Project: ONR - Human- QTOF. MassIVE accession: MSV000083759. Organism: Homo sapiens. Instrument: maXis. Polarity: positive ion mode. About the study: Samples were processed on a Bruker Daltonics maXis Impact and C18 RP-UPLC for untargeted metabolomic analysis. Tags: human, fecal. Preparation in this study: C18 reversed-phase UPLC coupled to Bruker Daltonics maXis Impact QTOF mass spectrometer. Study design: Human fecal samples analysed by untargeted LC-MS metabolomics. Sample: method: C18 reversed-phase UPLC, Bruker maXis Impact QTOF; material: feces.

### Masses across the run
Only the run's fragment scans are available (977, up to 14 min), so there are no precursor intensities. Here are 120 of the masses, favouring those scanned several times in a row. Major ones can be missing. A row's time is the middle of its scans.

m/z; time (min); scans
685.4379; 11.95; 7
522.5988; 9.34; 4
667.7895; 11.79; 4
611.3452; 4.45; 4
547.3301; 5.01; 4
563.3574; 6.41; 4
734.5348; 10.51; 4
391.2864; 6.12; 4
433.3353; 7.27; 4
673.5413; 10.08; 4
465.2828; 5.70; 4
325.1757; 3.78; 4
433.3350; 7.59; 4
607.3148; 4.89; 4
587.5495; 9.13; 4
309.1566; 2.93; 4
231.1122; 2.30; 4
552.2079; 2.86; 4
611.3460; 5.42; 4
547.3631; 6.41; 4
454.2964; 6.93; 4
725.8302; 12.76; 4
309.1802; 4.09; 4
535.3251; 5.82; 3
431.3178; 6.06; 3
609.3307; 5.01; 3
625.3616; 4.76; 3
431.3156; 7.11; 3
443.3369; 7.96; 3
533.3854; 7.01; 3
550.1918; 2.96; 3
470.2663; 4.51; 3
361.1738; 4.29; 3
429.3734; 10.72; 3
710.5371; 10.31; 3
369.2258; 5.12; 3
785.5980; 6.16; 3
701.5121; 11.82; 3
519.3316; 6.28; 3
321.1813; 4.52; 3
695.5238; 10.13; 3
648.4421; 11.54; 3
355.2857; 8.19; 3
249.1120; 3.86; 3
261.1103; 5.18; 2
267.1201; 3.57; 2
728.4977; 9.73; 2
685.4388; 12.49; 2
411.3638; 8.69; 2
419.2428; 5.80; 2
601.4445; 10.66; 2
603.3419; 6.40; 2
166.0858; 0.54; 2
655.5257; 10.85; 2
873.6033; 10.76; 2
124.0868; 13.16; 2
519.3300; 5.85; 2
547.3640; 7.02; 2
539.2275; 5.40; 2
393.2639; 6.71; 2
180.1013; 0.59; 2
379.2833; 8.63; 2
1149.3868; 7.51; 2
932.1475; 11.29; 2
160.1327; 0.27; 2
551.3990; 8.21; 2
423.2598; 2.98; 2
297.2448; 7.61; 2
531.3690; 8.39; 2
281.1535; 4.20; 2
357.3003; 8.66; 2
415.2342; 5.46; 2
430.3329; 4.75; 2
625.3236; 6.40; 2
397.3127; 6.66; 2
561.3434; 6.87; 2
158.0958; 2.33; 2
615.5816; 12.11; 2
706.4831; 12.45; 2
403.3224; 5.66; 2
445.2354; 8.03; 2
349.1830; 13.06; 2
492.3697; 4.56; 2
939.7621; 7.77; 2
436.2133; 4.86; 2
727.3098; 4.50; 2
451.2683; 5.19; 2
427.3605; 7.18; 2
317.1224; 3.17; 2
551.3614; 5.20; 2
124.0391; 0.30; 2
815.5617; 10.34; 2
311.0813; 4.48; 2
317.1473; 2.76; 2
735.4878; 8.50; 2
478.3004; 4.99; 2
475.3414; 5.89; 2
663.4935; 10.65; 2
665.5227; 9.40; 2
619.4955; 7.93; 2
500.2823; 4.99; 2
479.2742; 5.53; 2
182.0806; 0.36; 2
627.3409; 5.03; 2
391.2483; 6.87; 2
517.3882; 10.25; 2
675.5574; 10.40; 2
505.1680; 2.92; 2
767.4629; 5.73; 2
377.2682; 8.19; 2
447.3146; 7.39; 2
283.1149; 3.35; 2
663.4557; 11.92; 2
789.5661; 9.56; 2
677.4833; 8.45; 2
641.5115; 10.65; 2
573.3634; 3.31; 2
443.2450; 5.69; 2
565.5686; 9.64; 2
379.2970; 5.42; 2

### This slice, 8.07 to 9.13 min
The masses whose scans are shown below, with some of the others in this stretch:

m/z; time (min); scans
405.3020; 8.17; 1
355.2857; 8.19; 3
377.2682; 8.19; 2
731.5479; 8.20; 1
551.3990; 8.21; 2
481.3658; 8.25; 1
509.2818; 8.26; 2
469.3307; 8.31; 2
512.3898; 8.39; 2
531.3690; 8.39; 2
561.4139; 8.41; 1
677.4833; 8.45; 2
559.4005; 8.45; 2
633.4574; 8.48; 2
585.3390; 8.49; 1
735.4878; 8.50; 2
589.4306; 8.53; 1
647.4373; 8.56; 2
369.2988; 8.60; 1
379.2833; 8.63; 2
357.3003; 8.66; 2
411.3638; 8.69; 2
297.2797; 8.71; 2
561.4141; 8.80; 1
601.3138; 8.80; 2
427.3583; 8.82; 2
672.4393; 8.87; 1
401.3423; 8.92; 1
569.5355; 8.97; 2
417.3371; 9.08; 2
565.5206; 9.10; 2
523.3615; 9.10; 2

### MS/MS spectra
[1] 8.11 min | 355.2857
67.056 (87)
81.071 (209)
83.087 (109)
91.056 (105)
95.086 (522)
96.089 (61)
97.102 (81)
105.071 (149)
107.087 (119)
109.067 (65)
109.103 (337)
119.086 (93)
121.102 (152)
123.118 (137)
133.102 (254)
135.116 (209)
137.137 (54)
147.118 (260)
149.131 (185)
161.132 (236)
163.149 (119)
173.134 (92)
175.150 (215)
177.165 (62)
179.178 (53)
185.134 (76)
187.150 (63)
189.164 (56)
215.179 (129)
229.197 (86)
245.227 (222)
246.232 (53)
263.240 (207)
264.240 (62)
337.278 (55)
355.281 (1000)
C21H39O4+; most likely C21H38O4 as [M+H]+. No structure assigned. (p = 0.96). Likely class: Fatty Acyls.
Peaks:
67.056 C5H7+
81.071 C6H9+
83.087 C6H11+
91.056 C7H7+
95.086 C7H11+
97.102 C7H13+
105.071 C8H9+
107.087 C8H11+
109.067 C7H9O+
109.103 C8H13+
119.086 C9H11+
121.102 C9H13+
123.118 C9H15+
133.102 C10H13+
135.116 C10H15+
147.118 C11H15+
149.131 C11H17+
161.132 C12H17+
163.149 C12H19+
173.134 C13H17+
175.150 C13H19+
177.165 C13H21+
179.178 C13H23+
185.134 C14H17+
187.150 C14H19+
189.164 C14H21+
245.227 C18H29+
263.240 C18H31O+
337.278 C21H37O3+

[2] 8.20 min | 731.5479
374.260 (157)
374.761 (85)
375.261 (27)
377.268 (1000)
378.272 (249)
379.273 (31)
Comes out with scan 1, and together they fit one molecule, C21H38O4, as [M+H]+ there and [2M+Na]+ here. Probably MG 18:2, C21H38O4, as [2M+Na]+. This ion alone may not settle the call. (p = 0.75)

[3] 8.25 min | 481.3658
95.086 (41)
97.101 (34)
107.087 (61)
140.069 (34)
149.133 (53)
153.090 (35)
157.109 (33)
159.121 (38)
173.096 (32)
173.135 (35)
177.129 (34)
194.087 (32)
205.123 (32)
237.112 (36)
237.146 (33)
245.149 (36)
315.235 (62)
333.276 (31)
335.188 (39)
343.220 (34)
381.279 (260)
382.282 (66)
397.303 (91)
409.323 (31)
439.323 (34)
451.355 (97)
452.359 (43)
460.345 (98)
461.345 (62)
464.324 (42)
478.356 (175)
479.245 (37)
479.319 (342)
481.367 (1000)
Mass differences fit CH2O to 451.355. Small ions: 107.087 C8H11+, 97.101 C7H13+. No formula scored well. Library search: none.

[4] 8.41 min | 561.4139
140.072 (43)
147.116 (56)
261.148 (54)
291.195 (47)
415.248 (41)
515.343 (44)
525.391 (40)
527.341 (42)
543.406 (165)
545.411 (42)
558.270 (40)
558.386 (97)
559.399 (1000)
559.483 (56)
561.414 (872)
Mass differences fit H2O to 543.406. Candidate ion formulas, none certain: C29H57N2O8+ 0.46. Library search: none.

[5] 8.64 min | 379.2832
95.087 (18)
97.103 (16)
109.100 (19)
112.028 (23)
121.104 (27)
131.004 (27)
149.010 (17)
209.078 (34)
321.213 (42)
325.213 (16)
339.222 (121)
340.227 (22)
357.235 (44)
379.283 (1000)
Composition C21H40NaO4+; not identified further. This ion alone may not settle the call.

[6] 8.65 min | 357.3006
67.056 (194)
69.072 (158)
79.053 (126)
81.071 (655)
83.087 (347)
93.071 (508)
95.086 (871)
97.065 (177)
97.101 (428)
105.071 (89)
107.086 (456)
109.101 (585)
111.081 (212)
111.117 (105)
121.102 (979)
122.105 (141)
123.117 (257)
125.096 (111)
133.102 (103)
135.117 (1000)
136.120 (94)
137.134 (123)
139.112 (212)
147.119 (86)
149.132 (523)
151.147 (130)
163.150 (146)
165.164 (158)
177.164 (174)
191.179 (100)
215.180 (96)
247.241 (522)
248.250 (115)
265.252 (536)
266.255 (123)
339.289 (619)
[M+H]+ of MG 18:1, C21H40O4. (p = 0.94).
Peaks:
67.056 C5H7+
69.072 C5H9+
79.053 C6H7+
81.071 C6H9+
83.087 C6H11+
93.071 C7H9+
95.086 C7H11+
97.065 C6H9O+
97.101 C7H13+
105.071 C8H9+
107.086 C8H11+
109.101 C8H13+
111.081 C7H11O+
111.117 C8H15+
121.102 C9H13+
123.117 C9H15+
125.096 C8H13O+
133.102 C10H13+
135.117 C10H15+
137.134 C10H17+
139.112 C9H15O+
147.119 C11H15+
149.132 C11H17+
163.150 C12H19+
165.164 C12H21+
177.164 C13H21+
191.179 C14H23+
247.241 C18H31+
265.252 C18H33O+
339.289 C21H39O3+

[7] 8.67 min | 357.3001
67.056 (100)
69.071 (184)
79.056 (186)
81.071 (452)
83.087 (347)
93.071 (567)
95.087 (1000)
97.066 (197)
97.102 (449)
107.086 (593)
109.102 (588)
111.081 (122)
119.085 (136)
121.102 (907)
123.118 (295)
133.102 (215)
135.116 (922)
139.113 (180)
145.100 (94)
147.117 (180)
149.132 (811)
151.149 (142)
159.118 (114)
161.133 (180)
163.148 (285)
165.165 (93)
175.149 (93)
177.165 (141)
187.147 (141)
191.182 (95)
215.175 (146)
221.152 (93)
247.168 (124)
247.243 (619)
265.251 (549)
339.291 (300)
[M+H]+ of C21H40O4. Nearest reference: MG 18:1; the fit is partial. (monoacylglycerol).
Peaks:
81.071 C6H9+
83.087 C6H11+
93.071 C7H9+
95.087 C7H11+
97.066 C6H9O+
97.102 C7H13+
107.086 C8H11+
109.102 C8H13+
111.081 C7H11O+
121.102 C9H13+
123.118 C9H15+
135.116 C10H15+
139.113 C9H15O+
149.132 C11H17+
151.149 C11H19+
163.148 C12H19+
165.165 C12H21+
177.165 C13H21+
191.182 C14H23+
247.243 C18H31+
265.251 C18H33O+
339.291 C21H39O3+

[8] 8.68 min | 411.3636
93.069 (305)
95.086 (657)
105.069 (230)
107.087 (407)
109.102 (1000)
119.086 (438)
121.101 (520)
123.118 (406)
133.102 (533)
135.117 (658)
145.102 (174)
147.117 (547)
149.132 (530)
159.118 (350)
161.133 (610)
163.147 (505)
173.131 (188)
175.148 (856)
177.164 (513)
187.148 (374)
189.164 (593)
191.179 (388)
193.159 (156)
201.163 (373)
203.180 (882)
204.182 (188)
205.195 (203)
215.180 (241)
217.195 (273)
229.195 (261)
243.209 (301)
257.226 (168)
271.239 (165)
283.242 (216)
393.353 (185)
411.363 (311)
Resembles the [M+H]+ spectrum of Soyaspongenol C (CC1(C)C=CC2(C)CCC3(C)C(=CCC4C5(C)CCC(O)C(C)(CO)C5CCC43C)C2C1, m/z 441.3727); the precursor differs by -CH2O. (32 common, 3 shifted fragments) Likely C29H46O, observed as [M+H]+. The link is tentative.
Peaks:
93.069 C7H9+
95.086 C7H11+
105.069 C8H9+
107.087 C8H11+
109.102 C8H13+
119.086 C9H11+
121.101 C9H13+
123.118 C9H15+
133.102 C10H13+
135.117 C10H15+
145.102 C11H13+
147.117 C11H15+
149.132 C11H17+
159.118 C12H15+
161.133 C12H17+
163.147 C12H19+
173.131 C13H17+
175.148 C13H19+
177.164 C13H21+
187.148 C14H19+
189.164 C14H21+
191.179 C14H23+
201.163 C15H21+
203.180 C15H23+
215.180 C16H23+
217.195 C16H25+
229.195 C17H25+
257.226 C19H29+
283.242 C21H31+
393.353 C29H45+
411.363 C29H47O+ (precursor)

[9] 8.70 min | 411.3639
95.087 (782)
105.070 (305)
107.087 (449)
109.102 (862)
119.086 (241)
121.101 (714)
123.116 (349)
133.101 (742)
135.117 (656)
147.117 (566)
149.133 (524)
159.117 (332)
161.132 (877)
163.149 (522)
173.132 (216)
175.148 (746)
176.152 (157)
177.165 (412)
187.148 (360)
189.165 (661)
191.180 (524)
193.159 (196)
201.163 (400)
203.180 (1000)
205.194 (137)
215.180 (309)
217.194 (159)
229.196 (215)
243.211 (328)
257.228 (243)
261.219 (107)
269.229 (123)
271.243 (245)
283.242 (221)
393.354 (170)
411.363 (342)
Composition C29H47O+; not identified further. (p = 1.00).
Peaks:
95.087 C7H11+
105.070 C8H9+
107.087 C8H11+
109.102 C8H13+
119.086 C9H11+
121.101 C9H13+
123.116 C9H15+
133.101 C10H13+
135.117 C10H15+
147.117 C11H15+
149.133 C11H17+
159.117 C12H15+
161.132 C12H17+
163.149 C12H19+
173.132 C13H17+
175.148 C13H19+
177.165 C13H21+
187.148 C14H19+
189.165 C14H21+
191.180 C14H23+
193.159 C13H21O+
201.163 C15H21+
203.180 C15H23+
205.194 C15H25+
215.180 C16H23+
217.194 C16H25+
229.196 C17H25+
243.211 C18H27+
257.228 C19H29+
269.229 C20H29+
271.243 C20H31+
283.242 C21H31+
393.354 C29H45+
411.363 C29H47O+ (precursor)

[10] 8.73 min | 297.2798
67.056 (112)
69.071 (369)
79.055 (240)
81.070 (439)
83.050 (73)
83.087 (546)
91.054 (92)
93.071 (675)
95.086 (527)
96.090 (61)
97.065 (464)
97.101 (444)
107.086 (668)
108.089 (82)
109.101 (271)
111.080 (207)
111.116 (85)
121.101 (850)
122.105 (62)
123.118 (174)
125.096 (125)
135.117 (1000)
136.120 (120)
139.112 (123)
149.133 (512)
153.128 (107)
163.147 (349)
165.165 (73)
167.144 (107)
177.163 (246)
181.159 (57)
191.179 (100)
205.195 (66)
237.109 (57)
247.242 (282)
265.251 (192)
C19H37O2+; most likely C19H36O2 as [M+H]+. No structure assigned. (p = 0.83). Likely class: Fatty Acyls.
Peaks:
67.056 C5H7+
69.071 C5H9+
79.055 C6H7+
81.070 C6H9+
83.050 C5H7O+
83.087 C6H11+
91.054 C7H7+
93.071 C7H9+
95.086 C7H11+
97.065 C6H9O+
97.101 C7H13+
107.086 C8H11+
109.101 C8H13+
111.080 C7H11O+
111.116 C8H15+
121.101 C9H13+
123.118 C9H15+
125.096 C8H13O+
135.117 C10H15+
139.112 C9H15O+
149.133 C11H17+
153.128 C10H17O+
163.147 C12H19+
165.165 C12H21+
167.144 C11H19O+
181.159 C12H21O+
247.242 C18H31+
265.251 C18H33O+

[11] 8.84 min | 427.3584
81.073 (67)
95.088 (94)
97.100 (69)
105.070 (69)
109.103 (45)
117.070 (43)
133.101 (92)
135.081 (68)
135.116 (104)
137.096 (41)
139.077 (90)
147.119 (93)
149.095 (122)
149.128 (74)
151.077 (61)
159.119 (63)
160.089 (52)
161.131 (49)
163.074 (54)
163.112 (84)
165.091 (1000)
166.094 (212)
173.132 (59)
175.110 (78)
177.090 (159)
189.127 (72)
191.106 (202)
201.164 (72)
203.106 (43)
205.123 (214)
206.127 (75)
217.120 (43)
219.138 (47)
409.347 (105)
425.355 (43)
Composition C29H47O2+; not identified further. (p = 0.94). Likely class: Prenol lipids.
Possible structures for C29H46O2 [M+H]+ (probability):
CC(C)=CCCC(C)=CCCC(C)CCCC1(C)CCc2c(C)c(O)c(C)c(C)c2O1, p=48%
none of these, p=52%
Peaks:
95.088 C7H11+
97.100 C7H13+
105.070 C8H9+
109.103 C8H13+
117.070 C9H9+
133.101 C10H13+
135.081 C9H11O+
135.116 C10H15+
137.096 C9H13O+
139.077 C8H11O2+
147.119 C11H15+
149.095 C10H13O+
151.077 C9H11O2+
161.131 C12H17+
163.112 C11H15O+
165.091 C10H13O2+
173.132 C13H17+
175.110 C12H15O+
177.090 C11H13O2+
189.127 C13H17O+
191.106 C12H15O2+
201.164 C15H21+
203.106 C13H15O2+
205.123 C13H17O2+
217.120 C14H17O2+
219.138 C14H19O2+
409.347 C29H45O+

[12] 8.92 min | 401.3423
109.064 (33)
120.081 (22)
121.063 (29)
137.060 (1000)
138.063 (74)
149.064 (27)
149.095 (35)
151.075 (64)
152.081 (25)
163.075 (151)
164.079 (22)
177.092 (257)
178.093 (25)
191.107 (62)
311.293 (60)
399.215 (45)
Composition C27H45O2+; not identified further. (p = 0.99). Likely class: Prenol lipids.
Peaks:
137.060 C8H9O2+
151.075 C9H11O2+
163.075 C10H11O2+
177.092 C11H13O2+
191.107 C12H15O2+
311.293 C20H39O2+

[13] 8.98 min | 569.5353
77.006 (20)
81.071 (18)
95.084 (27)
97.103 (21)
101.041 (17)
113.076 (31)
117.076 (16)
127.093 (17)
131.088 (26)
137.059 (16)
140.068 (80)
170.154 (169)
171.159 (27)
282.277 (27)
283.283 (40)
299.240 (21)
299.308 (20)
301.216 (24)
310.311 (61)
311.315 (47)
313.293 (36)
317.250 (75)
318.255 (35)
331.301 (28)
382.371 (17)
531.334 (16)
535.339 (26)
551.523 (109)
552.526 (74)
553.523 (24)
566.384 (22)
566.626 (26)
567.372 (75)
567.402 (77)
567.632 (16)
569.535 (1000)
Mass differences fit H2O to 551.523. Small ions: 97.103 C7H13+, 81.071 C6H9+. No formula scored well. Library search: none.

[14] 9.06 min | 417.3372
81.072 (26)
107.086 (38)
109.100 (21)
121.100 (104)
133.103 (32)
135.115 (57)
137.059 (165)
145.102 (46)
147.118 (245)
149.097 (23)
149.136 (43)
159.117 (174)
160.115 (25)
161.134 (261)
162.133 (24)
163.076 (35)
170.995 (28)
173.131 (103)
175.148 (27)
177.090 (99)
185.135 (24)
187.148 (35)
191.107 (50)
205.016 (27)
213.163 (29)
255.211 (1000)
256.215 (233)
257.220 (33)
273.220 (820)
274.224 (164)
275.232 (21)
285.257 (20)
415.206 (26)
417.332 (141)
[M+H]+ of C27H44O3. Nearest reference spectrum Tigogenin, C1CC2(C)C(CCC3C2CCC2(C)C3CC3OC4(CCC(C)CO4)C(C)C32)CC1O; the fit is partial, so an isomer is as likely. (Lipids and lipid-like molecules / Prenol lipids).
Peaks:
81.072 C6H9+
121.100 C9H13+
133.103 C10H13+
145.102 C11H13+
147.118 C11H15+
159.117 C12H15+
161.134 C12H17+
173.131 C13H17+
255.211 C19H27+
273.220 C19H29O+
285.257 C21H33+

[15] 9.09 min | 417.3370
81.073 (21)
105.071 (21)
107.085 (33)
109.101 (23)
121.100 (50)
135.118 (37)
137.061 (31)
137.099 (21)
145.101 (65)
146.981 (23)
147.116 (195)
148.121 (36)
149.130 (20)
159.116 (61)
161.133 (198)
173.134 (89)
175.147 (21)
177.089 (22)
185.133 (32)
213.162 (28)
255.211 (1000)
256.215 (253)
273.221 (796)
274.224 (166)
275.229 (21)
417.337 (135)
Level 3: C27H44O3 | [M+H]+ | Tigogenin or isomer | CC1CCC2(OC1)OC1CC3C4CCC5CC(O)CCC5(C)C4CCC3(C)C1C2C. Compound class: Prenol lipids.
Peaks:
105.071 C8H9+
109.101 C8H13+
121.100 C9H13+
135.118 C10H15+
145.101 C11H13+
147.116 C11H15+
159.116 C12H15+
161.133 C12H17+
173.134 C13H17+
255.211 C19H27+
273.221 C19H29O+
417.337 C27H45O3+ (precursor)

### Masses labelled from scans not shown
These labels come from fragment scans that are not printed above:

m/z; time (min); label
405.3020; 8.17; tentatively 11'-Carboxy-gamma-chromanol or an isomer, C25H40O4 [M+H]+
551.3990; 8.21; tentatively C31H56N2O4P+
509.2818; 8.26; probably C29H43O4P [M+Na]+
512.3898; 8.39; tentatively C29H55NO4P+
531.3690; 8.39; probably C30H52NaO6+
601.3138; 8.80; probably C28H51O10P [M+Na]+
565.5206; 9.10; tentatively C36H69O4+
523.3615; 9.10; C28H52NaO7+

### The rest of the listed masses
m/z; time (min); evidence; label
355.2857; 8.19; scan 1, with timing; probably [M+H]+ of the molecule that gives 731.5479 (likely MG 18:2)
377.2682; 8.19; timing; probably [M+Na]+ of the molecule that gives 731.5479 (likely MG 18:2)
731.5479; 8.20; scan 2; likely MG 18:2, C21H38O4 [2M+Na]+
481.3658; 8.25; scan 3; no label
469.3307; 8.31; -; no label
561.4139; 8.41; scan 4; no label
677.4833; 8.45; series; likely a PEG-type polymer or detergent, one of a series with steps of C2H4O
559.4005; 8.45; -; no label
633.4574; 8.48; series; likely a PEG-type polymer or detergent, one of a series with steps of C2H4O
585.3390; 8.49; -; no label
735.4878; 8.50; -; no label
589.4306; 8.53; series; likely a PEG-type polymer or detergent, one of a series with steps of C2H4O
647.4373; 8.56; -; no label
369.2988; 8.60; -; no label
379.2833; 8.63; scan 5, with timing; probably [M+Na]+ of the molecule that gives 357.3003 (MG 18:1)
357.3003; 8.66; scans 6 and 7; MG 18:1, C21H40O4 [M+H]+
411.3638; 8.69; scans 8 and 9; probably C29H46O [M+H]+
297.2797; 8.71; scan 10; probably C19H36O2 [M+H]+
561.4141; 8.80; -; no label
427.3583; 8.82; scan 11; C29H47O2+
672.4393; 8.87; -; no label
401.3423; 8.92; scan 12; C27H45O2+
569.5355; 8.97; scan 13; no label
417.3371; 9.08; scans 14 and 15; tentatively Tigogenin or an isomer, C27H44O3 [M+H]+

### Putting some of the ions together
- At 8.20 min, 3 masses probably come from one molecule, likely MG 18:2 (C21H38O4): 731.5479 [2M+Na]+, 355.2857 [M+H]+ and 377.2682 [M+Na]+.
- At 8.66 min, 2 masses probably come from one molecule, MG 18:1 (C21H40O4): 357.3003 [M+H]+ and 379.2833 [M+Na]+.